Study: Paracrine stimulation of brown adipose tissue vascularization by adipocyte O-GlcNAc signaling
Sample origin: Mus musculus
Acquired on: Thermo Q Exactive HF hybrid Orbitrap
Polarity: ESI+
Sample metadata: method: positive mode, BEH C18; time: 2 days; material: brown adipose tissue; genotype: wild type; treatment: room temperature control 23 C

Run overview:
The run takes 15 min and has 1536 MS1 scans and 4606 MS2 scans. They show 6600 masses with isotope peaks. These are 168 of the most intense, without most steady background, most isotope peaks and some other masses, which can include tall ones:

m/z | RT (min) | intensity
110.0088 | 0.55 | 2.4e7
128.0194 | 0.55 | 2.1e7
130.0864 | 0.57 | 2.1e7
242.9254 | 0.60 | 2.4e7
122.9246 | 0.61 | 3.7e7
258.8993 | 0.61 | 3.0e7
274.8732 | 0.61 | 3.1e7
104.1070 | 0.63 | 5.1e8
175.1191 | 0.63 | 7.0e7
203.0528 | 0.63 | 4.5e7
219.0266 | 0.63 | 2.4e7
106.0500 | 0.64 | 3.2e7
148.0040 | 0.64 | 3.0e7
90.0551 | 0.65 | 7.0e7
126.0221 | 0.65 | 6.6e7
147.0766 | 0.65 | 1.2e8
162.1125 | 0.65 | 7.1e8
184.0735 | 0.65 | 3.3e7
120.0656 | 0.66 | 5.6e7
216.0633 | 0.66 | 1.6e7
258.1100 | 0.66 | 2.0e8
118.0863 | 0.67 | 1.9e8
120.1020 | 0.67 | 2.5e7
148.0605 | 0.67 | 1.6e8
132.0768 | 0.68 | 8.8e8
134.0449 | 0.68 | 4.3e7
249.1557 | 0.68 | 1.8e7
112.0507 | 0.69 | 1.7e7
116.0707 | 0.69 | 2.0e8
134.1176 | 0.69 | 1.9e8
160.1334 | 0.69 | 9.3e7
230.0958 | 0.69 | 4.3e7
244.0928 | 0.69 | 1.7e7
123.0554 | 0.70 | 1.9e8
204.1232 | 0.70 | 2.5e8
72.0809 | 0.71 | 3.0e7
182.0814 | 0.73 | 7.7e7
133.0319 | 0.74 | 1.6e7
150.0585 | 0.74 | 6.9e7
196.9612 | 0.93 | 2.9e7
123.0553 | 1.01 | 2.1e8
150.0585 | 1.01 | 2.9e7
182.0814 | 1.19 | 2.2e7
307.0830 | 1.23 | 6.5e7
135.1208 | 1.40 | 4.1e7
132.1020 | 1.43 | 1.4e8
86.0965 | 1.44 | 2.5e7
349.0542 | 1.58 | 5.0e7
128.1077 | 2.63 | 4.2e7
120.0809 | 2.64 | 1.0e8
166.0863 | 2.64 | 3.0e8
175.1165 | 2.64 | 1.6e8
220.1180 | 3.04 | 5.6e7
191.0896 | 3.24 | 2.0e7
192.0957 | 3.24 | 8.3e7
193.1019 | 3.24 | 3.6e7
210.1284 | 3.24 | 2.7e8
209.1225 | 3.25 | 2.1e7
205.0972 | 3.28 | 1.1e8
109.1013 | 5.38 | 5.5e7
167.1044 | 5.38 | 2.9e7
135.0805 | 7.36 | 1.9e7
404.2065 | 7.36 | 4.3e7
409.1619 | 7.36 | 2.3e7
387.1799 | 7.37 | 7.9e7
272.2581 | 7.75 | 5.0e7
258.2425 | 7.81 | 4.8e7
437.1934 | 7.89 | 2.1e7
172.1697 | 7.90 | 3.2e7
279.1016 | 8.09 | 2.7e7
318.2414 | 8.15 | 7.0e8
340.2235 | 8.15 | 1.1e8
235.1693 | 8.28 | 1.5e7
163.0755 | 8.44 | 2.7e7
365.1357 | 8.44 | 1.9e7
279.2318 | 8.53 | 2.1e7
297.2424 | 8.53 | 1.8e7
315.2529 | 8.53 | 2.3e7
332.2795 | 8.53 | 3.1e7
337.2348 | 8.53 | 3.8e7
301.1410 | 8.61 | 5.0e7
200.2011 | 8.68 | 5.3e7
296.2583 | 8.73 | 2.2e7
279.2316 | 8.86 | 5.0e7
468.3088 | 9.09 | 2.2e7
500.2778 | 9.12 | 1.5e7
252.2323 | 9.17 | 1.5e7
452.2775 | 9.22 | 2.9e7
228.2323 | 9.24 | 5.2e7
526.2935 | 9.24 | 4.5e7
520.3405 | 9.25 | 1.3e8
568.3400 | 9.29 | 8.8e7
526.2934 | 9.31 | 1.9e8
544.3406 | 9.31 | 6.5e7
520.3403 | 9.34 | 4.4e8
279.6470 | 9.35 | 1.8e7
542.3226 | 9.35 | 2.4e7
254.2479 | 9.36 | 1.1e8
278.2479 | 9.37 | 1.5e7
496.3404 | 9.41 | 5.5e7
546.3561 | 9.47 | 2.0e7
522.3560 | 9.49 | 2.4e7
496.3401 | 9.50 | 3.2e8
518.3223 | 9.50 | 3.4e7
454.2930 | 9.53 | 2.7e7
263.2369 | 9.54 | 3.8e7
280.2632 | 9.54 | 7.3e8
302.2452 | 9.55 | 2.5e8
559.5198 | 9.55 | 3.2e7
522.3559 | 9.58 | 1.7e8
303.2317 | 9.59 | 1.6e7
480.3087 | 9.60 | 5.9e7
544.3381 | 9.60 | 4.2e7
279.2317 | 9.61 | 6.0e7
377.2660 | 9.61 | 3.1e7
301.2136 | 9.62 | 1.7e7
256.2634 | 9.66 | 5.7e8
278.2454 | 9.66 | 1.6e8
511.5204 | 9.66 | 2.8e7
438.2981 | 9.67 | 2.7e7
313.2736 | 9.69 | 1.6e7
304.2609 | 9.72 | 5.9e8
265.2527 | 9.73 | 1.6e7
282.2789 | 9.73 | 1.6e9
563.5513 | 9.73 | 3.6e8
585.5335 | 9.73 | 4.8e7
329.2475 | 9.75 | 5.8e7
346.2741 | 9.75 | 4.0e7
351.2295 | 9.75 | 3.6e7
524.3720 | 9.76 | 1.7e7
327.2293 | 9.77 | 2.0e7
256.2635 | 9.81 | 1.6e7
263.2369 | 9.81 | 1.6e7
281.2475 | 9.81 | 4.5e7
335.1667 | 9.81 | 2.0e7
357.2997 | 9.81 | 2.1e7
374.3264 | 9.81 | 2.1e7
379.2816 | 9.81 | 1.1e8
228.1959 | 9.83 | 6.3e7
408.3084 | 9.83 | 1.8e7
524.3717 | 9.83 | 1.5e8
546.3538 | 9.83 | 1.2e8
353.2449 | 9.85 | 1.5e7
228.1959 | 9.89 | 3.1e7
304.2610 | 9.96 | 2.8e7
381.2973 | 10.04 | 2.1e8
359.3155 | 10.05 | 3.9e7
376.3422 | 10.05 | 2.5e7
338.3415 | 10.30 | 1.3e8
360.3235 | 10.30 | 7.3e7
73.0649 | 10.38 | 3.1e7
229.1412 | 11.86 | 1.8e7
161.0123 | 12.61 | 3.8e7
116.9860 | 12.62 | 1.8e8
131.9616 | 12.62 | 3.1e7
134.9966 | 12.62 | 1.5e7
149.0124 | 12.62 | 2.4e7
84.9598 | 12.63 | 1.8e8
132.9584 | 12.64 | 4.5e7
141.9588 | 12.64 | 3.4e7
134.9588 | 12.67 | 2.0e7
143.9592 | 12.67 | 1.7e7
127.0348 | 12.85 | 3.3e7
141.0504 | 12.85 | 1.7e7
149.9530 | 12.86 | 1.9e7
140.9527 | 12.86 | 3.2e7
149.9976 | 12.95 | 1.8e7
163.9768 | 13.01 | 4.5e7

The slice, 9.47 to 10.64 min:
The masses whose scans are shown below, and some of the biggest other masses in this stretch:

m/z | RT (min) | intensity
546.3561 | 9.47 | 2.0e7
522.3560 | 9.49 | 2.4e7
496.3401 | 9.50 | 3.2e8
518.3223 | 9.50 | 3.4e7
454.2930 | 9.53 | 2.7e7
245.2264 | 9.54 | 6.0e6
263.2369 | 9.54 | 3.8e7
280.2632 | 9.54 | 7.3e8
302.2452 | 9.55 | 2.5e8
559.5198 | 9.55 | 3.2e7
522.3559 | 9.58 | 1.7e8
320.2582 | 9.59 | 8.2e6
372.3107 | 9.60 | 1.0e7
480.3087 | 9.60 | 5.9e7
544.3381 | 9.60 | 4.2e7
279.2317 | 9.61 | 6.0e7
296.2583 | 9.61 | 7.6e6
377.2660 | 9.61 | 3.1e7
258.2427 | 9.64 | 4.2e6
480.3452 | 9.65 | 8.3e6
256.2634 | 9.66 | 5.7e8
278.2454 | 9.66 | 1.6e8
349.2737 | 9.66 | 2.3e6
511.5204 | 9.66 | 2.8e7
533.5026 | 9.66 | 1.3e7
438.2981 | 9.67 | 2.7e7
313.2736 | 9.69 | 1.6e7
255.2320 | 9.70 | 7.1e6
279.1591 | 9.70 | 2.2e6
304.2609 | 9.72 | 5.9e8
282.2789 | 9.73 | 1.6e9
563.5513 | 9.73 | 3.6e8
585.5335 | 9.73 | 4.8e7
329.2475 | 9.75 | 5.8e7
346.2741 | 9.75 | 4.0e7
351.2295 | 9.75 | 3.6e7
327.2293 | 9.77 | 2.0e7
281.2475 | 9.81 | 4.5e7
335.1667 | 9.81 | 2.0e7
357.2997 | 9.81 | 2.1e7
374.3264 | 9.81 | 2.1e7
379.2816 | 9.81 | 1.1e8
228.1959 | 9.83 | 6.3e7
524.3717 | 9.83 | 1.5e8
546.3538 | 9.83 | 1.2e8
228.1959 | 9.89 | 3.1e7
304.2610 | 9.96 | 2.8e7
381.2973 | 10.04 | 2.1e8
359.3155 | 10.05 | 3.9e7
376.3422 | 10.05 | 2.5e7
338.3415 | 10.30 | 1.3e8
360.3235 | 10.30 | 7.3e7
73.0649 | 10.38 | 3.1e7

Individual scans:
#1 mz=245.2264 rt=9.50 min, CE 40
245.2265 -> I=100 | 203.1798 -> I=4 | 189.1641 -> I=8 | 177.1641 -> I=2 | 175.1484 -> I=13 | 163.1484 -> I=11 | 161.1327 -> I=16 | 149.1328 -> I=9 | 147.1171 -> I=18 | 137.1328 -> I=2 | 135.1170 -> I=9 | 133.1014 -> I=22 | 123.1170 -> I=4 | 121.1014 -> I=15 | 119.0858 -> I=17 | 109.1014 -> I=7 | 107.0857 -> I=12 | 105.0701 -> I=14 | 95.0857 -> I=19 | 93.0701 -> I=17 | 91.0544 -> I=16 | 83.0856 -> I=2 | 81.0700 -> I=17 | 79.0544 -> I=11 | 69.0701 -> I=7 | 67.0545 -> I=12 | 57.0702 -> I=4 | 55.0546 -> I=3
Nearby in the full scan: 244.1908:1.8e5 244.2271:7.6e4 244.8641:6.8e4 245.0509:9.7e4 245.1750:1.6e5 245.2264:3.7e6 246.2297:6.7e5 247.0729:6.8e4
Composition C18H29+; not identified further. (p = 1.00).
Peak assignments: 55.0546 = C4H7+ (C14H22 lost) | 57.0702 = C4H9+ (C14H20 lost) | 67.0545 = C5H7+ (C13H22 lost) | 69.0701 = C5H9+ (C13H20 lost) | 79.0544 = C6H7+ (C12H22 lost) | 81.0700 = C6H9+ (C12H20 lost) | 83.0856 = C6H11+ (C12H18 lost) | 91.0544 = C7H7+ (C11H22 lost) | 93.0701 = C7H9+ (C11H20 lost) | 95.0857 = C7H11+ (C11H18 lost) | 105.0701 = C8H9+ (C10H20 lost) | 107.0857 = C8H11+ (C10H18 lost) | 109.1014 = C8H13+ (C10H16 lost) | 119.0858 = C9H11+ (C9H18 lost) | 121.1014 = C9H13+ (C9H16 lost) | 123.1170 = C9H15+ (C9H14 lost) | 133.1014 = C10H13+ (C8H16 lost) | 135.1170 = C10H15+ (C8H14 lost) | 137.1328 = C10H17+ (C8H12 lost) | 147.1171 = C11H15+ (C7H14 lost) | 149.1328 = C11H17+ (C7H12 lost) | 161.1327 = C12H17+ (C6H12 lost) | 163.1484 = C12H19+ (C6H10 lost) | 175.1484 = C13H19+ (C5H10 lost) | 177.1641 = C13H21+ (C5H8 lost) | 189.1641 = C14H21+ (C4H8 lost) | 203.1798 = C15H23+ (C3H6 lost) | 245.2265 = C18H29+ precursor

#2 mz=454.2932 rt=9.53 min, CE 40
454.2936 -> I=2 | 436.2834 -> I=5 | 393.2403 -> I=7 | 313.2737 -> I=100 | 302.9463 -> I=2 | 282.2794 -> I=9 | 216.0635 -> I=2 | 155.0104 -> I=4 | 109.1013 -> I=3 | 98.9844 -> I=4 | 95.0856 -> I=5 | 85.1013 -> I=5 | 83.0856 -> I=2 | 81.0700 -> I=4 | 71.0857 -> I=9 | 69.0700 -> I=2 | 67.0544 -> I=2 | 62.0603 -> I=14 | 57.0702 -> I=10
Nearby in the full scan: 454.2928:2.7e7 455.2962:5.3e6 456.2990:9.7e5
Level 3: LPE 16:0 | C21H44NO7P | [M+H]+. Branching and the place of the chain on the backbone are not determined.
Peak assignments: 57.0702 = C4H9+ | 62.0603 = C2H8NO+ | 71.0857 = C5H11+ | 81.0700 = C6H9+ | 85.1013 = C6H13+ | 95.0856 = C7H11+ | 155.0104 = C3H8O5P+ | 282.2794 = C18H36NO+ (C3H9O6P lost) | 313.2737 = C19H37O3+ (C2H8NO4P lost) | 393.2403 = C19H38O6P+ (C2H7NO lost) | 436.2834 = C21H43NO6P+ (H2O lost) | 454.2936 = C21H45NO7P+ precursor

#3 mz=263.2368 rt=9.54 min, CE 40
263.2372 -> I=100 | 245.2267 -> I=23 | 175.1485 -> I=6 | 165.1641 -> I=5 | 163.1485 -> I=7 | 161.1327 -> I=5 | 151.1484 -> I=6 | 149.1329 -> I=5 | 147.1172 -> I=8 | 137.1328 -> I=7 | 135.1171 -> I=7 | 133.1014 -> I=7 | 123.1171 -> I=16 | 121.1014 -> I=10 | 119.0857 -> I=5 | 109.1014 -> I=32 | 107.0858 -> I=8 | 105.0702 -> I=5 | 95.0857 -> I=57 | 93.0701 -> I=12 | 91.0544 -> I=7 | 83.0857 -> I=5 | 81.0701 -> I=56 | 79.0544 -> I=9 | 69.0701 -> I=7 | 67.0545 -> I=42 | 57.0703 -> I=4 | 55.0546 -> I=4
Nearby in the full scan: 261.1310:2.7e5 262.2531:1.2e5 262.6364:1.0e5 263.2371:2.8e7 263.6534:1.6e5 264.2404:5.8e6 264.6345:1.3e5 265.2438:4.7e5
Composition C18H31O+; not identified further. (p = 1.00). Class: Fatty Acyls.
Peak assignments: 55.0546 = C4H7+ | 57.0703 = C4H9+ | 67.0545 = C5H7+ (C13H24O lost) | 69.0701 = C5H9+ (C13H22O lost) | 79.0544 = C6H7+ (C12H24O lost) | 81.0701 = C6H9+ (C12H22O lost) | 83.0857 = C6H11+ (C12H20O lost) | 91.0544 = C7H7+ (C11H24O lost) | 93.0701 = C7H9+ (C11H22O lost) | 95.0857 = C7H11+ (C11H20O lost) | 105.0702 = C8H9+ (C10H22O lost) | 107.0858 = C8H11+ (C10H20O lost) | 109.1014 = C8H13+ (C10H18O lost) | 119.0857 = C9H11+ (C9H20O lost) | 121.1014 = C9H13+ (C9H18O lost) | 123.1171 = C9H15+ (C9H16O lost) | 133.1014 = C10H13+ (C8H18O lost) | 135.1171 = C10H15+ (C8H16O lost) | 137.1328 = C10H17+ (C8H14O lost) | 147.1172 = C11H15+ (C7H16O lost) | 149.1329 = C11H17+ (C7H14O lost) | 151.1484 = C11H19+ (C7H12O lost) | 161.1327 = C12H17+ (C6H14O lost) | 163.1485 = C12H19+ (C6H12O lost) | 165.1641 = C12H21+ (C6H10O lost) | 175.1485 = C13H19+ (C5H12O lost) | 245.2267 = C18H29+ (H2O lost) | 263.2372 = C18H31O+ precursor

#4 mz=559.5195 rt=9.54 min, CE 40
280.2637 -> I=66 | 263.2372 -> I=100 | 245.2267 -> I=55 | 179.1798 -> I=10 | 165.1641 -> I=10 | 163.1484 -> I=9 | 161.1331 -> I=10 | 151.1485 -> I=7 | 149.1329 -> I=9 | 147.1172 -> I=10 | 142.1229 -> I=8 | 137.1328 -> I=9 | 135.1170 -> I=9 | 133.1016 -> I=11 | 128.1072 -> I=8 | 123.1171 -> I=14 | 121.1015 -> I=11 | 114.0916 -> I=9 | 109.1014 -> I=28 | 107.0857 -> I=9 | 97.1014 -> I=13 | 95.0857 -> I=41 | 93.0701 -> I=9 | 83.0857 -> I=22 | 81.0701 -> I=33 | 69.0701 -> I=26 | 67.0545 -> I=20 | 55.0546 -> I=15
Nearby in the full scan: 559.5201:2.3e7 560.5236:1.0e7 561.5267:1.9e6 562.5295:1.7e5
Composition C36H67N2O2+; not identified further. (p = 0.97).
Peak assignments: 55.0546 = C4H7+ | 67.0545 = C5H7+ | 69.0701 = C5H9+ | 81.0701 = C6H9+ | 83.0857 = C6H11+ | 93.0701 = C7H9+ | 95.0857 = C7H11+ | 97.1014 = C7H13+ | 107.0857 = C8H11+ | 109.1014 = C8H13+ | 114.0916 = C6H12NO+ | 121.1015 = C9H13+ | 123.1171 = C9H15+ | 128.1072 = C7H14NO+ | 133.1016 = C10H13+ | 135.1170 = C10H15+ | 137.1328 = C10H17+ | 142.1229 = C8H16NO+ | 147.1172 = C11H15+ | 149.1329 = C11H17+ | 151.1485 = C11H19+ | 161.1331 = C12H17+ | 163.1484 = C12H19+ | 165.1641 = C12H21+ | 179.1798 = C13H23+ | 245.2267 = C18H29+ | 263.2372 = C18H31O+ | 280.2637 = C18H34NO+

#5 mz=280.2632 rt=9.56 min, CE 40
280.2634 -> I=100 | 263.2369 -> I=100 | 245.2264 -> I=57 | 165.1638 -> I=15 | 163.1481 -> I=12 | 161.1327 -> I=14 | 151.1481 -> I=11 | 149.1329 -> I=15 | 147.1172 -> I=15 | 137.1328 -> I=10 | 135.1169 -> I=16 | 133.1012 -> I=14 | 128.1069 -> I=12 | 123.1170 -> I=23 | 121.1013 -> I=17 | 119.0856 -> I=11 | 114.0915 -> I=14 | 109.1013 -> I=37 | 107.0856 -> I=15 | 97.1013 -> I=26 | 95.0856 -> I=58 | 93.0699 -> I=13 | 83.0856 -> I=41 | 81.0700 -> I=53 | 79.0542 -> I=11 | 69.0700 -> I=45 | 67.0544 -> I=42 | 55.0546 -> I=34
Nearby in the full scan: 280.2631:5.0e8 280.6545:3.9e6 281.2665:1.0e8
Elutes with scan 3, and the two masses fit one molecule, C18H30O, as [M+H]+ there and [M+NH4]+ here. So this ion is probably C18H34NO+.
Peak assignments: 55.0546 = C4H7+ | 67.0544 = C5H7+ | 69.0700 = C5H9+ | 79.0542 = C6H7+ | 81.0700 = C6H9+ (C12H25NO lost) | 83.0856 = C6H11+ (C12H23NO lost) | 93.0699 = C7H9+ (C11H25NO lost) | 95.0856 = C7H11+ (C11H23NO lost) | 97.1013 = C7H13+ (C11H21NO lost) | 107.0856 = C8H11+ (C10H23NO lost) | 109.1013 = C8H13+ (C10H21NO lost) | 114.0915 = C6H12NO+ (C12H22 lost) | 119.0856 = C9H11+ | 121.1013 = C9H13+ (C9H21NO lost) | 123.1170 = C9H15+ (C9H19NO lost) | 128.1069 = C7H14NO+ (C11H20 lost) | 133.1012 = C10H13+ | 135.1169 = C10H15+ (C8H19NO lost) | 137.1328 = C10H17+ (C8H17NO lost) | 147.1172 = C11H15+ | 149.1329 = C11H17+ (C7H17NO lost) | 151.1481 = C11H19+ (C7H15NO lost) | 163.1481 = C12H19+ (C6H15NO lost) | 165.1638 = C12H21+ (C6H13NO lost) | 245.2264 = C18H29+ (H2O + NH3 lost) | 263.2369 = C18H31O+ (NH3 lost) | 280.2634 = C18H34NO+ precursor

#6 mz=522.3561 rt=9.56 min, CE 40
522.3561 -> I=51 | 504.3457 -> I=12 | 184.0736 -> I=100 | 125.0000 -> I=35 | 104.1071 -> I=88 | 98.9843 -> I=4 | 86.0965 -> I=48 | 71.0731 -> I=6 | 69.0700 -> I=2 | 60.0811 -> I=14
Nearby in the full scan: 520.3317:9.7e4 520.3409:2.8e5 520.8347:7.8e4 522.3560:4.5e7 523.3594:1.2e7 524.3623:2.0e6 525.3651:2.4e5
LPC 18:1, C26H52NO7P, [M+H]+; lysophosphatidylcholine by its class-specific fragments. The chain is known only by its carbons and double bonds.
Peak assignments: 60.0811 = C3H10N+ | 86.0965 = C5H12N+ | 104.1071 = C5H14NO+ | 125.0000 = C2H6O4P+ | 184.0736 = C5H15NO4P+ | 504.3457 = C26H51NO6P+ (H2O lost) | 522.3561 = C26H53NO7P+ precursor

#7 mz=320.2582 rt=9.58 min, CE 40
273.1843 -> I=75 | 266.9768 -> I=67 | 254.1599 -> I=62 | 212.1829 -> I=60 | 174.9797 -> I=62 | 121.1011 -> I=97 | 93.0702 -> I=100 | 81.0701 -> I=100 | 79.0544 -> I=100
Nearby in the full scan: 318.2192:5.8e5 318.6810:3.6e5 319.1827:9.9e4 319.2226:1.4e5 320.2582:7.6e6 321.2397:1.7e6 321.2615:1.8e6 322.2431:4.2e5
Composition C20H34NO2+; not identified further. (p = 0.93).
Peak assignments: 79.0544 = C6H7+ | 81.0701 = C6H9+ | 93.0702 = C7H9+ | 121.1011 = C9H13+ (C11H21NO2 lost)

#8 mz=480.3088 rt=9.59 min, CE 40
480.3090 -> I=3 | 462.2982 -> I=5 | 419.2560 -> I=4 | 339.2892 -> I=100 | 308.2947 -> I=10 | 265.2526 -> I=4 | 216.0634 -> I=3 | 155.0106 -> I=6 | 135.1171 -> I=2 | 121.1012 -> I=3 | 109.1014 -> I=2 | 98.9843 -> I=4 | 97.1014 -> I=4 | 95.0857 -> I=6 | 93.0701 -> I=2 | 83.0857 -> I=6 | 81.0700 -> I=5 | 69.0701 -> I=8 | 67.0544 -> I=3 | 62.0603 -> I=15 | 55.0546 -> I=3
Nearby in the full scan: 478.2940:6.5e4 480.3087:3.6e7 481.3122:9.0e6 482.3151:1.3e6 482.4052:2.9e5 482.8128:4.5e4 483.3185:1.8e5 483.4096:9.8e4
Lipid: LPE 18:1 (C23H46NO7P, [M+H]+). The chain is known only by its carbons and double bonds.
Peak assignments: 62.0603 = C2H8NO+ | 69.0701 = C5H9+ | 81.0700 = C6H9+ | 83.0857 = C6H11+ | 95.0857 = C7H11+ | 97.1014 = C7H13+ | 155.0106 = C3H8O5P+ | 308.2947 = C20H38NO+ (C3H9O6P lost) | 339.2892 = C21H39O3+ (C2H8NO4P lost) | 462.2982 = C23H45NO6P+ (H2O lost) | 480.3090 = C23H47NO7P+ precursor

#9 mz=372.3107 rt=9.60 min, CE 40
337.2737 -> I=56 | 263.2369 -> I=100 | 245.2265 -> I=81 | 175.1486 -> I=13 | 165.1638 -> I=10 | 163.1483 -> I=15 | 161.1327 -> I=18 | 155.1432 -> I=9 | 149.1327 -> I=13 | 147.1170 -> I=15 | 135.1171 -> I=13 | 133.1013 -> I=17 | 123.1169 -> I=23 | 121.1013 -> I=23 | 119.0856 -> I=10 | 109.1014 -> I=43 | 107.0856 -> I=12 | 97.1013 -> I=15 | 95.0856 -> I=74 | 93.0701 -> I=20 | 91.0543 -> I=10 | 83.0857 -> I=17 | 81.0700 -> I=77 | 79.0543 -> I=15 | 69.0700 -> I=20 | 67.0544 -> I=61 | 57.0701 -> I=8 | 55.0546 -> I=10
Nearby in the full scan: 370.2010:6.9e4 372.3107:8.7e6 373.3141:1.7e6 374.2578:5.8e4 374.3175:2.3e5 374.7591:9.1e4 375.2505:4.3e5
C21H38O4, seen as [M+NH4]+: MG 18:2. Class: monoacylglycerol.
Peak assignments: 79.0543 = C6H7+ | 81.0700 = C6H9+ | 83.0857 = C6H11+ | 91.0543 = C7H7+ | 93.0701 = C7H9+ | 95.0856 = C7H11+ | 97.1013 = C7H13+ | 107.0856 = C8H11+ | 109.1014 = C8H13+ | 119.0856 = C9H11+ | 121.1013 = C9H13+ | 123.1169 = C9H15+ | 133.1013 = C10H13+ | 135.1171 = C10H15+ | 147.1170 = C11H15+ | 149.1327 = C11H17+ | 155.1432 = C10H19O+ | 161.1327 = C12H17+ | 163.1483 = C12H19+ | 165.1638 = C12H21+ | 175.1486 = C13H19+ | 245.2265 = C18H29+ | 263.2369 = C18H31O+ | 337.2737 = C21H37O3+ (H2O + NH3 lost)

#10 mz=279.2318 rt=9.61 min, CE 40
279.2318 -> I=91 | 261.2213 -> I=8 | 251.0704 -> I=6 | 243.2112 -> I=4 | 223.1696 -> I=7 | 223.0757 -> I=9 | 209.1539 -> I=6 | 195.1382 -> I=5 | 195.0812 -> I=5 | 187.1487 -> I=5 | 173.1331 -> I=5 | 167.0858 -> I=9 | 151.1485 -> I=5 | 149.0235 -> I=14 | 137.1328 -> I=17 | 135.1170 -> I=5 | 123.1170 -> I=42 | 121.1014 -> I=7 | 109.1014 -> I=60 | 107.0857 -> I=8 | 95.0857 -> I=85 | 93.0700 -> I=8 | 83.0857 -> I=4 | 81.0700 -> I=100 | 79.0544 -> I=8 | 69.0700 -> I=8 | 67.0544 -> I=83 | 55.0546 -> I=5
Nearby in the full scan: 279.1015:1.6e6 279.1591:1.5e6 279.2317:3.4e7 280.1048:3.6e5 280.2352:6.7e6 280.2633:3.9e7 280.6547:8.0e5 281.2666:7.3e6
Composition C18H31O2+; not identified further. (p = 1.00). Class: Fatty Acyls.
Peak assignments: 55.0546 = C4H7+ | 67.0544 = C5H7+ | 69.0700 = C5H9+ | 79.0544 = C6H7+ | 81.0700 = C6H9+ (C12H22O2 lost) | 83.0857 = C6H11+ (C12H20O2 lost) | 93.0700 = C7H9+ (C11H22O2 lost) | 95.0857 = C7H11+ (C11H20O2 lost) | 107.0857 = C8H11+ (C10H20O2 lost) | 109.1014 = C8H13+ (C10H18O2 lost) | 121.1014 = C9H13+ (C9H18O2 lost) | 123.1170 = C9H15+ (C9H16O2 lost) | 135.1170 = C10H15+ (C8H16O2 lost) | 137.1328 = C10H17+ (C8H14O2 lost) | 151.1485 = C11H19+ (C7H12O2 lost) | 195.1382 = C12H19O2+ (C6H12 lost) | 209.1539 = C13H21O2+ (C5H10 lost) | 223.1696 = C14H23O2+ (C4H8 lost) | 243.2112 = C18H27+ (2 H2O lost) | 261.2213 = C18H29O+ (H2O lost) | 279.2318 = C18H31O2+ precursor

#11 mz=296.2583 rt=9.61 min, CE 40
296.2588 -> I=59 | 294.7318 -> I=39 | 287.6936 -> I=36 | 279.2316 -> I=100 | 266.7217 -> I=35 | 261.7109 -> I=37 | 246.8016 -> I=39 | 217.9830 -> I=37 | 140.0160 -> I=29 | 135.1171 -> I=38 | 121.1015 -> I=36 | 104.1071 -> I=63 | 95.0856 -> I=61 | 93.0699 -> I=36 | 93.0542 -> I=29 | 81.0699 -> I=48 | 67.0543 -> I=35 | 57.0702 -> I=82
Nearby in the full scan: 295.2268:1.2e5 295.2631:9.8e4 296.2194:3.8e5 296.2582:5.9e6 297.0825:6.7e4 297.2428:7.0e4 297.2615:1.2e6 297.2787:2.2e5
Comes out with scan 10, and the two masses fit one molecule, C18H30O2, as [M+H]+ there and [M+NH4]+ here. That would make the ion C18H34NO2+.
Peak assignments: 57.0702 = C4H9+ | 67.0543 = C5H7+ | 81.0699 = C6H9+ | 93.0699 = C7H9+ | 95.0856 = C7H11+ | 104.1071 = C5H14NO+ (C13H20O lost) | 121.1015 = C9H13+ (C9H21NO2 lost) | 135.1171 = C10H15+ (C8H19NO2 lost) | 279.2316 = C18H31O2+ (NH3 lost) | 296.2588 = C18H34NO2+ precursor

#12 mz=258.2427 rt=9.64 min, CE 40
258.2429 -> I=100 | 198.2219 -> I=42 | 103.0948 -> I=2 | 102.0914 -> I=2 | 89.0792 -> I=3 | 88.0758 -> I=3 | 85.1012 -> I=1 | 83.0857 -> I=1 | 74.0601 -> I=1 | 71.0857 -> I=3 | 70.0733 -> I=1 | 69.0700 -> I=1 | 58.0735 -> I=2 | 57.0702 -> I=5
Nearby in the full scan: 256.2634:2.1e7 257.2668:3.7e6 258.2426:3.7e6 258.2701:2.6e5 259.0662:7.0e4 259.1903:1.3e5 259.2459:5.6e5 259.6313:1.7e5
Likely formula C15H31NO2 ([M+H]+, ion C15H32NO2+). (p = 0.96). Class: Carboxylic acids and derivatives.
Peak assignments: 57.0702 = C4H9+ | 71.0857 = C5H11+ (C10H21NO2 lost) | 88.0758 = C4H10NO+ (C11H22O lost) | 198.2219 = C13H28N+ (C2H4O2 lost) | 258.2429 = C15H32NO2+ precursor
Candidates for C15H31NO2 [M+H]+, with the chance of each: 3-(dodecylamino)propanoic acid, CCCCCCCCCCCCNCCC(=O)O, p=0.51 | other, p=0.49

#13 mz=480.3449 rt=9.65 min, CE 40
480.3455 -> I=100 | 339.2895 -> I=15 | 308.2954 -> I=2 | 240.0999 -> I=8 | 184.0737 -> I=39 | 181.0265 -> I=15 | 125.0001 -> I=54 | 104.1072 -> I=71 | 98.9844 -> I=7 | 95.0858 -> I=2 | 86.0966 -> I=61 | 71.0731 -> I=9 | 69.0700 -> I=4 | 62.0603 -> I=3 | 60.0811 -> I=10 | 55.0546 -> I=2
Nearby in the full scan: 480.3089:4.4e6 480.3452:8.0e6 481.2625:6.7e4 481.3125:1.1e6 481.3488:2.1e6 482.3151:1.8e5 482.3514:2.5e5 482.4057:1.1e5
Composition C24H51NO6P+; not identified further. (p = 1.00). Class: Glycerophospholipids.
Peak assignments: 60.0811 = C3H10N+ | 62.0603 = C2H8NO+ | 69.0700 = C5H9+ | 86.0966 = C5H12N+ | 98.9844 = H4O4P+ | 104.1072 = C5H14NO+ | 125.0001 = C2H6O4P+ | 181.0265 = C5H10O5P+ | 184.0737 = C5H15NO4P+ | 240.0999 = C8H19NO5P+ | 339.2895 = C21H39O3+ | 480.3455 = C24H51NO6P+ precursor

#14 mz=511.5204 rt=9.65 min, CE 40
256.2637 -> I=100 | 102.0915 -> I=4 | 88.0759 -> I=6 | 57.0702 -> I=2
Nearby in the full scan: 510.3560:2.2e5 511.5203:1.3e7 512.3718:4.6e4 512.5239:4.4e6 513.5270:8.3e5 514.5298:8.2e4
Composition C32H67N2O2+; not identified further. (p = 1.00). Class: Fatty Acyls.
Peak assignments: 88.0759 = C4H10NO+ | 256.2637 = C16H34NO+

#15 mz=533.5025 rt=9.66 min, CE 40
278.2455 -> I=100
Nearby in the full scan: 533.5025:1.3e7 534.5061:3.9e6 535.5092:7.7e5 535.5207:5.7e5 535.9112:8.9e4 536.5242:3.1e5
Composition C32H66N2NaO2+; not identified further. Another ion of the same compound would help confirm this. (p = 0.98).
Peak assignments: 278.2455 = C16H33NNaO+

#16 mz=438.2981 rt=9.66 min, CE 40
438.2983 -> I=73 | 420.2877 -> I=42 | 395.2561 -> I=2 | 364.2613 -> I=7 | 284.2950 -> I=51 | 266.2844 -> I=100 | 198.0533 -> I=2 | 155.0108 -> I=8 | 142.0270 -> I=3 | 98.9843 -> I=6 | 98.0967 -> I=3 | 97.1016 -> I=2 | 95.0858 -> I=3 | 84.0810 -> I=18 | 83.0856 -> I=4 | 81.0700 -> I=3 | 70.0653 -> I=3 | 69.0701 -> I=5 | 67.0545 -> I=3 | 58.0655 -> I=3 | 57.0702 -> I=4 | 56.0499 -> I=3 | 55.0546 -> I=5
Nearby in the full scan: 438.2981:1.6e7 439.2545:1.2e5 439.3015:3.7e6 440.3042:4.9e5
LPE O-16:1, C21H44NO6P, [M+H]+ (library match). The chain is known only by its carbons and double bonds. Belongs to ether lysophosphatidylethanolamine.
Peak assignments: 81.0700 = C6H9+ | 83.0856 = C6H11+ | 84.0810 = C5H10N+ | 95.0858 = C7H11+ | 97.1016 = C7H13+ | 98.0967 = C6H12N+ | 98.9843 = H4O4P+ | 142.0270 = C2H9NO4P+ | 155.0108 = C3H8O5P+ | 198.0533 = C5H13NO5P+ | 266.2844 = C18H36N+ (C3H9O6P lost) | 284.2950 = C18H38NO+ (C3H7O5P lost) | 364.2613 = C18H39NO4P+ (C3H6O2 lost) | 420.2877 = C21H43NO5P+ (H2O lost) | 438.2983 = C21H45NO6P+ precursor

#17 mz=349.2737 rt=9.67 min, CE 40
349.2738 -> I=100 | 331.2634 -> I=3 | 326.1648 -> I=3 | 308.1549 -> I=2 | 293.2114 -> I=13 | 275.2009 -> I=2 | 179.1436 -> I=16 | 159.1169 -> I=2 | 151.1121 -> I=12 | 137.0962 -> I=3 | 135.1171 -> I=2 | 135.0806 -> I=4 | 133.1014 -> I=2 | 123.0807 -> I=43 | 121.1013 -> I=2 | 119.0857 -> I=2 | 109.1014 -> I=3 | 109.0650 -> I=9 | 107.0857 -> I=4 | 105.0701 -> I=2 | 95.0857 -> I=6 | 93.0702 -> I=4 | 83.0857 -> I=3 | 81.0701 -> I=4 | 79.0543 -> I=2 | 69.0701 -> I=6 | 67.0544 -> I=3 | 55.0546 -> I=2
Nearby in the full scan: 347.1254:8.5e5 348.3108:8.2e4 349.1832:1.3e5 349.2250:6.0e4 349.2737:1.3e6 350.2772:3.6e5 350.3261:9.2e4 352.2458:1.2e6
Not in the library, but it fragments like FA 20:3 offset by +42.0106 = +C2H2O. Ion C22H37O3+, neutral C22H36O3. The link is tentative.
Peak assignments: 55.0546 = C4H7+ | 67.0544 = C5H7+ | 69.0701 = C5H9+ | 79.0543 = C6H7+ | 81.0701 = C6H9+ | 83.0857 = C6H11+ | 93.0702 = C7H9+ | 95.0857 = C7H11+ | 105.0701 = C8H9+ | 107.0857 = C8H11+ | 109.0650 = C7H9O+ | 109.1014 = C8H13+ | 119.0857 = C9H11+ | 121.1013 = C9H13+ | 123.0807 = C8H11O+ | 133.1014 = C10H13+ | 135.0806 = C9H11O+ | 135.1171 = C10H15+ | 137.0962 = C9H13O+ | 151.1121 = C10H15O+ (C12H22O2 lost) | 179.1436 = C12H19O+ (C10H18O2 lost) | 349.2738 = C22H37O3+ precursor

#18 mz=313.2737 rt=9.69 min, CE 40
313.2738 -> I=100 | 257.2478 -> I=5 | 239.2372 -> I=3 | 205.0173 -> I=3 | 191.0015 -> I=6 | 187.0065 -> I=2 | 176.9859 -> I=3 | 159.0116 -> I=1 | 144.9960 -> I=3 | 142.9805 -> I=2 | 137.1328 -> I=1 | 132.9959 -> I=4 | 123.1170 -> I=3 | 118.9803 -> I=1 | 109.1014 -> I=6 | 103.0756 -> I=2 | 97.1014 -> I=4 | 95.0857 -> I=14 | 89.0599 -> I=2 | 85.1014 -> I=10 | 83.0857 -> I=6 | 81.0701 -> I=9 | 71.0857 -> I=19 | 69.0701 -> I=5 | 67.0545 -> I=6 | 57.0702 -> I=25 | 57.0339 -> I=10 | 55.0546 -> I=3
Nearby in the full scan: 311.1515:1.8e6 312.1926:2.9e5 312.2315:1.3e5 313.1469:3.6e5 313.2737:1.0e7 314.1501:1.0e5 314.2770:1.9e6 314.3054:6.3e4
Composition C19H37O3+; not identified further. (p = 1.00). Class: Glycerolipids.
Peak assignments: 55.0546 = C4H7+ | 57.0339 = C3H5O+ | 57.0702 = C4H9+ | 67.0545 = C5H7+ | 69.0701 = C5H9+ | 71.0857 = C5H11+ | 81.0701 = C6H9+ | 83.0857 = C6H11+ | 85.1014 = C6H13+ | 95.0857 = C7H11+ | 97.1014 = C7H13+ | 103.0756 = C5H11O2+ | 109.1014 = C8H13+ | 123.1170 = C9H15+ (C10H22O3 lost) | 137.1328 = C10H17+ (C9H20O3 lost) | 239.2372 = C16H31O+ (C3H6O2 lost) | 257.2478 = C16H33O2+ (C3H4O lost) | 313.2738 = C19H37O3+ precursor

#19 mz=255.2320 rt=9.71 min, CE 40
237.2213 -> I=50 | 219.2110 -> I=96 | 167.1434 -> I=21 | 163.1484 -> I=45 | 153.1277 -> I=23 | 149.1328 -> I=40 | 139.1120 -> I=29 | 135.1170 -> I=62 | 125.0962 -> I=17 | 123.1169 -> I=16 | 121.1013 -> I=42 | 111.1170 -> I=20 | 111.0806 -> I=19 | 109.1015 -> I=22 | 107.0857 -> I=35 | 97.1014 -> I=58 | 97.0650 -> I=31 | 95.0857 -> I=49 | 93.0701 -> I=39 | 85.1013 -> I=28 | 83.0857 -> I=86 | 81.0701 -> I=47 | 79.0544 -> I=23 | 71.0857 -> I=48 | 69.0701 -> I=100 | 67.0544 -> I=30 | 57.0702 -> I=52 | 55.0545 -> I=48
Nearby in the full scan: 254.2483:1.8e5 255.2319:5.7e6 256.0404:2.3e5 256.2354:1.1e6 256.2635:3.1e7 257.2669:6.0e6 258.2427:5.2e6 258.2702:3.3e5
Composition C16H31O2+; not identified further. (p = 1.00). Class: Fatty Acyls.
Peak assignments: 55.0545 = C4H7+ | 57.0702 = C4H9+ (C12H22O2 lost) | 67.0544 = C5H7+ (C11H24O2 lost) | 69.0701 = C5H9+ (C11H22O2 lost) | 71.0857 = C5H11+ (C11H20O2 lost) | 79.0544 = C6H7+ | 81.0701 = C6H9+ (C10H22O2 lost) | 83.0857 = C6H11+ (C10H20O2 lost) | 85.1013 = C6H13+ (C10H18O2 lost) | 93.0701 = C7H9+ | 95.0857 = C7H11+ (C9H20O2 lost) | 97.0650 = C6H9O+ (C10H22O lost) | 97.1014 = C7H13+ (C9H18O2 lost) | 107.0857 = C8H11+ | 109.1015 = C8H13+ (C8H18O2 lost) | 111.0806 = C7H11O+ (C9H20O lost) | 111.1170 = C8H15+ (C8H16O2 lost) | 121.1013 = C9H13+ | 123.1169 = C9H15+ (C7H16O2 lost) | 125.0962 = C8H13O+ (C8H18O lost) | 135.1170 = C10H15+ | 139.1120 = C9H15O+ (C7H16O lost) | 153.1277 = C10H17O+ (C6H14O lost) | 167.1434 = C11H19O+ (C5H12O lost) | 219.2110 = C16H27+ (2 H2O lost) | 237.2213 = C16H29O+ (H2O lost)

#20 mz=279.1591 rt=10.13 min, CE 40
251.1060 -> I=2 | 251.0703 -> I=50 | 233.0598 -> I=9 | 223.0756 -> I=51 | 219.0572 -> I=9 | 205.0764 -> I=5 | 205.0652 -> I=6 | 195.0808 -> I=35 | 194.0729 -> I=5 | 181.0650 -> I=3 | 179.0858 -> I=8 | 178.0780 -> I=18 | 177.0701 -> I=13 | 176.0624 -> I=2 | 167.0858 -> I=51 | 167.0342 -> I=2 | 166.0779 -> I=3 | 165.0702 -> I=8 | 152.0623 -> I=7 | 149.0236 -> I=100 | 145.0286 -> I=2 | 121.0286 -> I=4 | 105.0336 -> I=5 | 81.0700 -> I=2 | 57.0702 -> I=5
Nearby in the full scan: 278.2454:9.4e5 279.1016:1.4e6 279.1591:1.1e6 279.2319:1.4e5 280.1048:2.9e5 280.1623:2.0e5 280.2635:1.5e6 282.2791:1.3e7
Composition C16H23O4+; not identified further. (p = 1.00). Class: Benzene and substituted derivatives.
Peak assignments: 57.0702 = C4H9+ | 105.0336 = C7H5O+ (C9H18O3 lost) | 149.0236 = C8H5O3+ (C8H18O lost) | 165.0702 = C13H9+ | 167.0858 = C13H11+ | 177.0701 = C14H9+ | 178.0780 = C14H10+• | 179.0858 = C14H11+ | 195.0808 = C14H11O+
Candidates for C16H22O4 [M+H]+, with the chance of each: Diisobutyl phthalate, CC(C)COC(=O)c1ccccc1C(=O)OCC(C)C, p=0.28 | Dibutyl phthalate, CCCCOC(=O)c1ccccc1C(=O)OCCCC, p=0.14 | Octyl hydrogen phthalate, CCCCCCCCOC(=O)c1ccccc1C(=O)O, p=0.05 | 2-Methyl butyl propyl phthalate, CCCOC(=O)c1ccccc1C(=O)OCC(C)CC, p=0.04 | other, p=0.49

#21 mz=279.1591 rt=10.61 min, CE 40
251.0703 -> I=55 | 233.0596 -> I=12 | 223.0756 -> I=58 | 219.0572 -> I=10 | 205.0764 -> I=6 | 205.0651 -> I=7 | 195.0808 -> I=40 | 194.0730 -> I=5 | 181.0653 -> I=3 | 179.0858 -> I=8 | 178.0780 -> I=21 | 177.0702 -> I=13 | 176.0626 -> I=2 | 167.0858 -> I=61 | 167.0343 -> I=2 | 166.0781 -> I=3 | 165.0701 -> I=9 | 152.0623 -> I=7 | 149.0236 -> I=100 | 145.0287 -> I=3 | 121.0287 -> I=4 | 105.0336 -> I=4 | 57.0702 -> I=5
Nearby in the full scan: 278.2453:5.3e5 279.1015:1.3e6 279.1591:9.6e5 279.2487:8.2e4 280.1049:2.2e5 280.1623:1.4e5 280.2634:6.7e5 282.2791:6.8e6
Composition C16H23O4+; not identified further. (p = 0.99). Class: Benzene and substituted derivatives.
Peak assignments: 57.0702 = C4H9+ | 105.0336 = C7H5O+ (C9H18O3 lost) | 121.0287 = C7H5O2+ (C9H18O2 lost) | 149.0236 = C8H5O3+ (C8H18O lost) | 165.0701 = C13H9+ | 167.0858 = C13H11+ | 177.0702 = C14H9+ | 178.0780 = C14H10+• | 179.0858 = C14H11+ | 195.0808 = C14H11O+
Candidates for C16H22O4 [M+H]+, with the chance of each: Dibutyl phthalate, CCCCOC(=O)c1ccccc1C(=O)OCCCC, p=0.17 | Diisobutyl phthalate, CC(C)COC(=O)c1ccccc1C(=O)OCC(C)C, p=0.08 | 2-Methyl butyl propyl phthalate, CCCOC(=O)c1ccccc1C(=O)OCC(C)CC, p=0.04 | other, p=0.71

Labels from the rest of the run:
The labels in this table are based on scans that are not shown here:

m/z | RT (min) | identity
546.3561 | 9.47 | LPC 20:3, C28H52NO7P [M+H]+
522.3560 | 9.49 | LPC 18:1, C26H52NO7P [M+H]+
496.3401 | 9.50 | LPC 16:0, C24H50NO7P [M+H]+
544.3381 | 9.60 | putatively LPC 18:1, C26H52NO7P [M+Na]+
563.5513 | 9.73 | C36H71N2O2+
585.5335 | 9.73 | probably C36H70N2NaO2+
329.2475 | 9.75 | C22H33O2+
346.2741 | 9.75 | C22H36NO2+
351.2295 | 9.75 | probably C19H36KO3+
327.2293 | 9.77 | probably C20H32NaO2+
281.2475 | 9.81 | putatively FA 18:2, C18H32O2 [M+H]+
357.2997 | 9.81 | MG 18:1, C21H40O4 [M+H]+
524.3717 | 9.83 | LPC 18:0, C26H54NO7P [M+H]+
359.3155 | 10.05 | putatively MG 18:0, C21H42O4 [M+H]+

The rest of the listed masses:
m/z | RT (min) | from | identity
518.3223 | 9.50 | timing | probably [M+Na]+ of the molecule that gives 496.3401 (LPC 16:0)
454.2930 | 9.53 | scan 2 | LPE 16:0, C21H44NO7P [M+H]+
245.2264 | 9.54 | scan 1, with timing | C18H29+, probably an in-source fragment of the molecule that gives 280.2632 (C18H33NO)
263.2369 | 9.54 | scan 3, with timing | probably [M+H-NH3]+ of the molecule that gives 280.2632 (C18H33NO)
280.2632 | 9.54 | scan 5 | C18H34NO+, which with 302.2452, 559.5198, 263.2369 and 245.2264 fits [M+H]+ of C18H33NO
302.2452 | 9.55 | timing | probably [M+Na]+ of the molecule that gives 280.2632 (C18H33NO)
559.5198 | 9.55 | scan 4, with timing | probably [2M+H]+ of the molecule that gives 280.2632 (C18H33NO)
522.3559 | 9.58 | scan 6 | LPC 18:1, C26H52NO7P [M+H]+
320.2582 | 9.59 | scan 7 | C20H34NO2+
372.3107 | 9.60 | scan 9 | putatively MG 18:2, C21H38O4 [M+NH4]+
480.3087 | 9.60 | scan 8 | LPE 18:1, C23H46NO7P [M+H]+
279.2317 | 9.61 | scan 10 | C18H31O2+
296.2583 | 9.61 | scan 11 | C18H34NO2+
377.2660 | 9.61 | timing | probably [M+Na]+ of the molecule that gives 372.3107 (putatively MG 18:2)
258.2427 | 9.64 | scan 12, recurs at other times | probably C15H31NO2 [M+H]+ (perhaps background, or a peak's tail)
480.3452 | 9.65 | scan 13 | C24H51NO6P+
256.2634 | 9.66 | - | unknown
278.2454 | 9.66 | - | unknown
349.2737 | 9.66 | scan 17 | C22H37O3+
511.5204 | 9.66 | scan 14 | C32H67N2O2+
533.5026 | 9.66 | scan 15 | probably C32H66N2NaO2+
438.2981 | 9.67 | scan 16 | putatively LPE O-16:1, C21H44NO6P [M+H]+
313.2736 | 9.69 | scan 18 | C19H37O3+
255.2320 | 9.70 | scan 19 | C16H31O2+
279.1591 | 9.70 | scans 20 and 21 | C16H23O4+
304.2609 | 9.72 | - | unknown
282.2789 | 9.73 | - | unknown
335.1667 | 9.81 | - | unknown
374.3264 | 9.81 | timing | probably [M+NH4]+ of the molecule that gives 357.2997 (MG 18:1)
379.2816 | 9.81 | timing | probably [M+Na]+ of the molecule that gives 357.2997 (MG 18:1)
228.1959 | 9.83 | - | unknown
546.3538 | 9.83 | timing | probably [M+Na]+ of the molecule that gives 524.3717 (LPC 18:0)
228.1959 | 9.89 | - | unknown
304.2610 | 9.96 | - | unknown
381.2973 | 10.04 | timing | probably [M+Na]+ of the molecule that gives 359.3155 (putatively MG 18:0)
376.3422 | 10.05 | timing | probably [M+NH4]+ of the molecule that gives 359.3155 (putatively MG 18:0)
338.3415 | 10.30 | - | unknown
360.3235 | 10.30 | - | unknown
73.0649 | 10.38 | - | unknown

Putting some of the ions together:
- At 9.50 min, 2 masses probably come from one molecule, LPC 16:0 (C24H50NO7P): 496.3401 [M+H]+ and 518.3223 [M+Na]+.
- At 9.54 min, 5 masses probably come from one molecule, C18H33NO: 280.2632 [M+H]+, 302.2452 [M+Na]+, 559.5198 [2M+H]+, 263.2369 [M+H-NH3]+ and 245.2264 fragment.
- At 9.60 min, 2 masses probably come from one molecule, putatively MG 18:2 (C21H38O4): 372.3107 [M+NH4]+ and 377.2660 [M+Na]+.
- At 9.81 min, 3 masses probably come from one molecule, MG 18:1 (C21H40O4): 357.2997 [M+H]+, 379.2816 [M+Na]+ and 374.3264 [M+NH4]+.
- At 9.83 min, 2 masses probably come from one molecule, LPC 18:0 (C26H54NO7P): 524.3717 [M+H]+ and 546.3538 [M+Na]+.
- At 10.05 min, 3 masses probably come from one molecule, putatively MG 18:0 (C21H42O4): 359.3155 [M+H]+, 381.2973 [M+Na]+ and 376.3422 [M+NH4]+.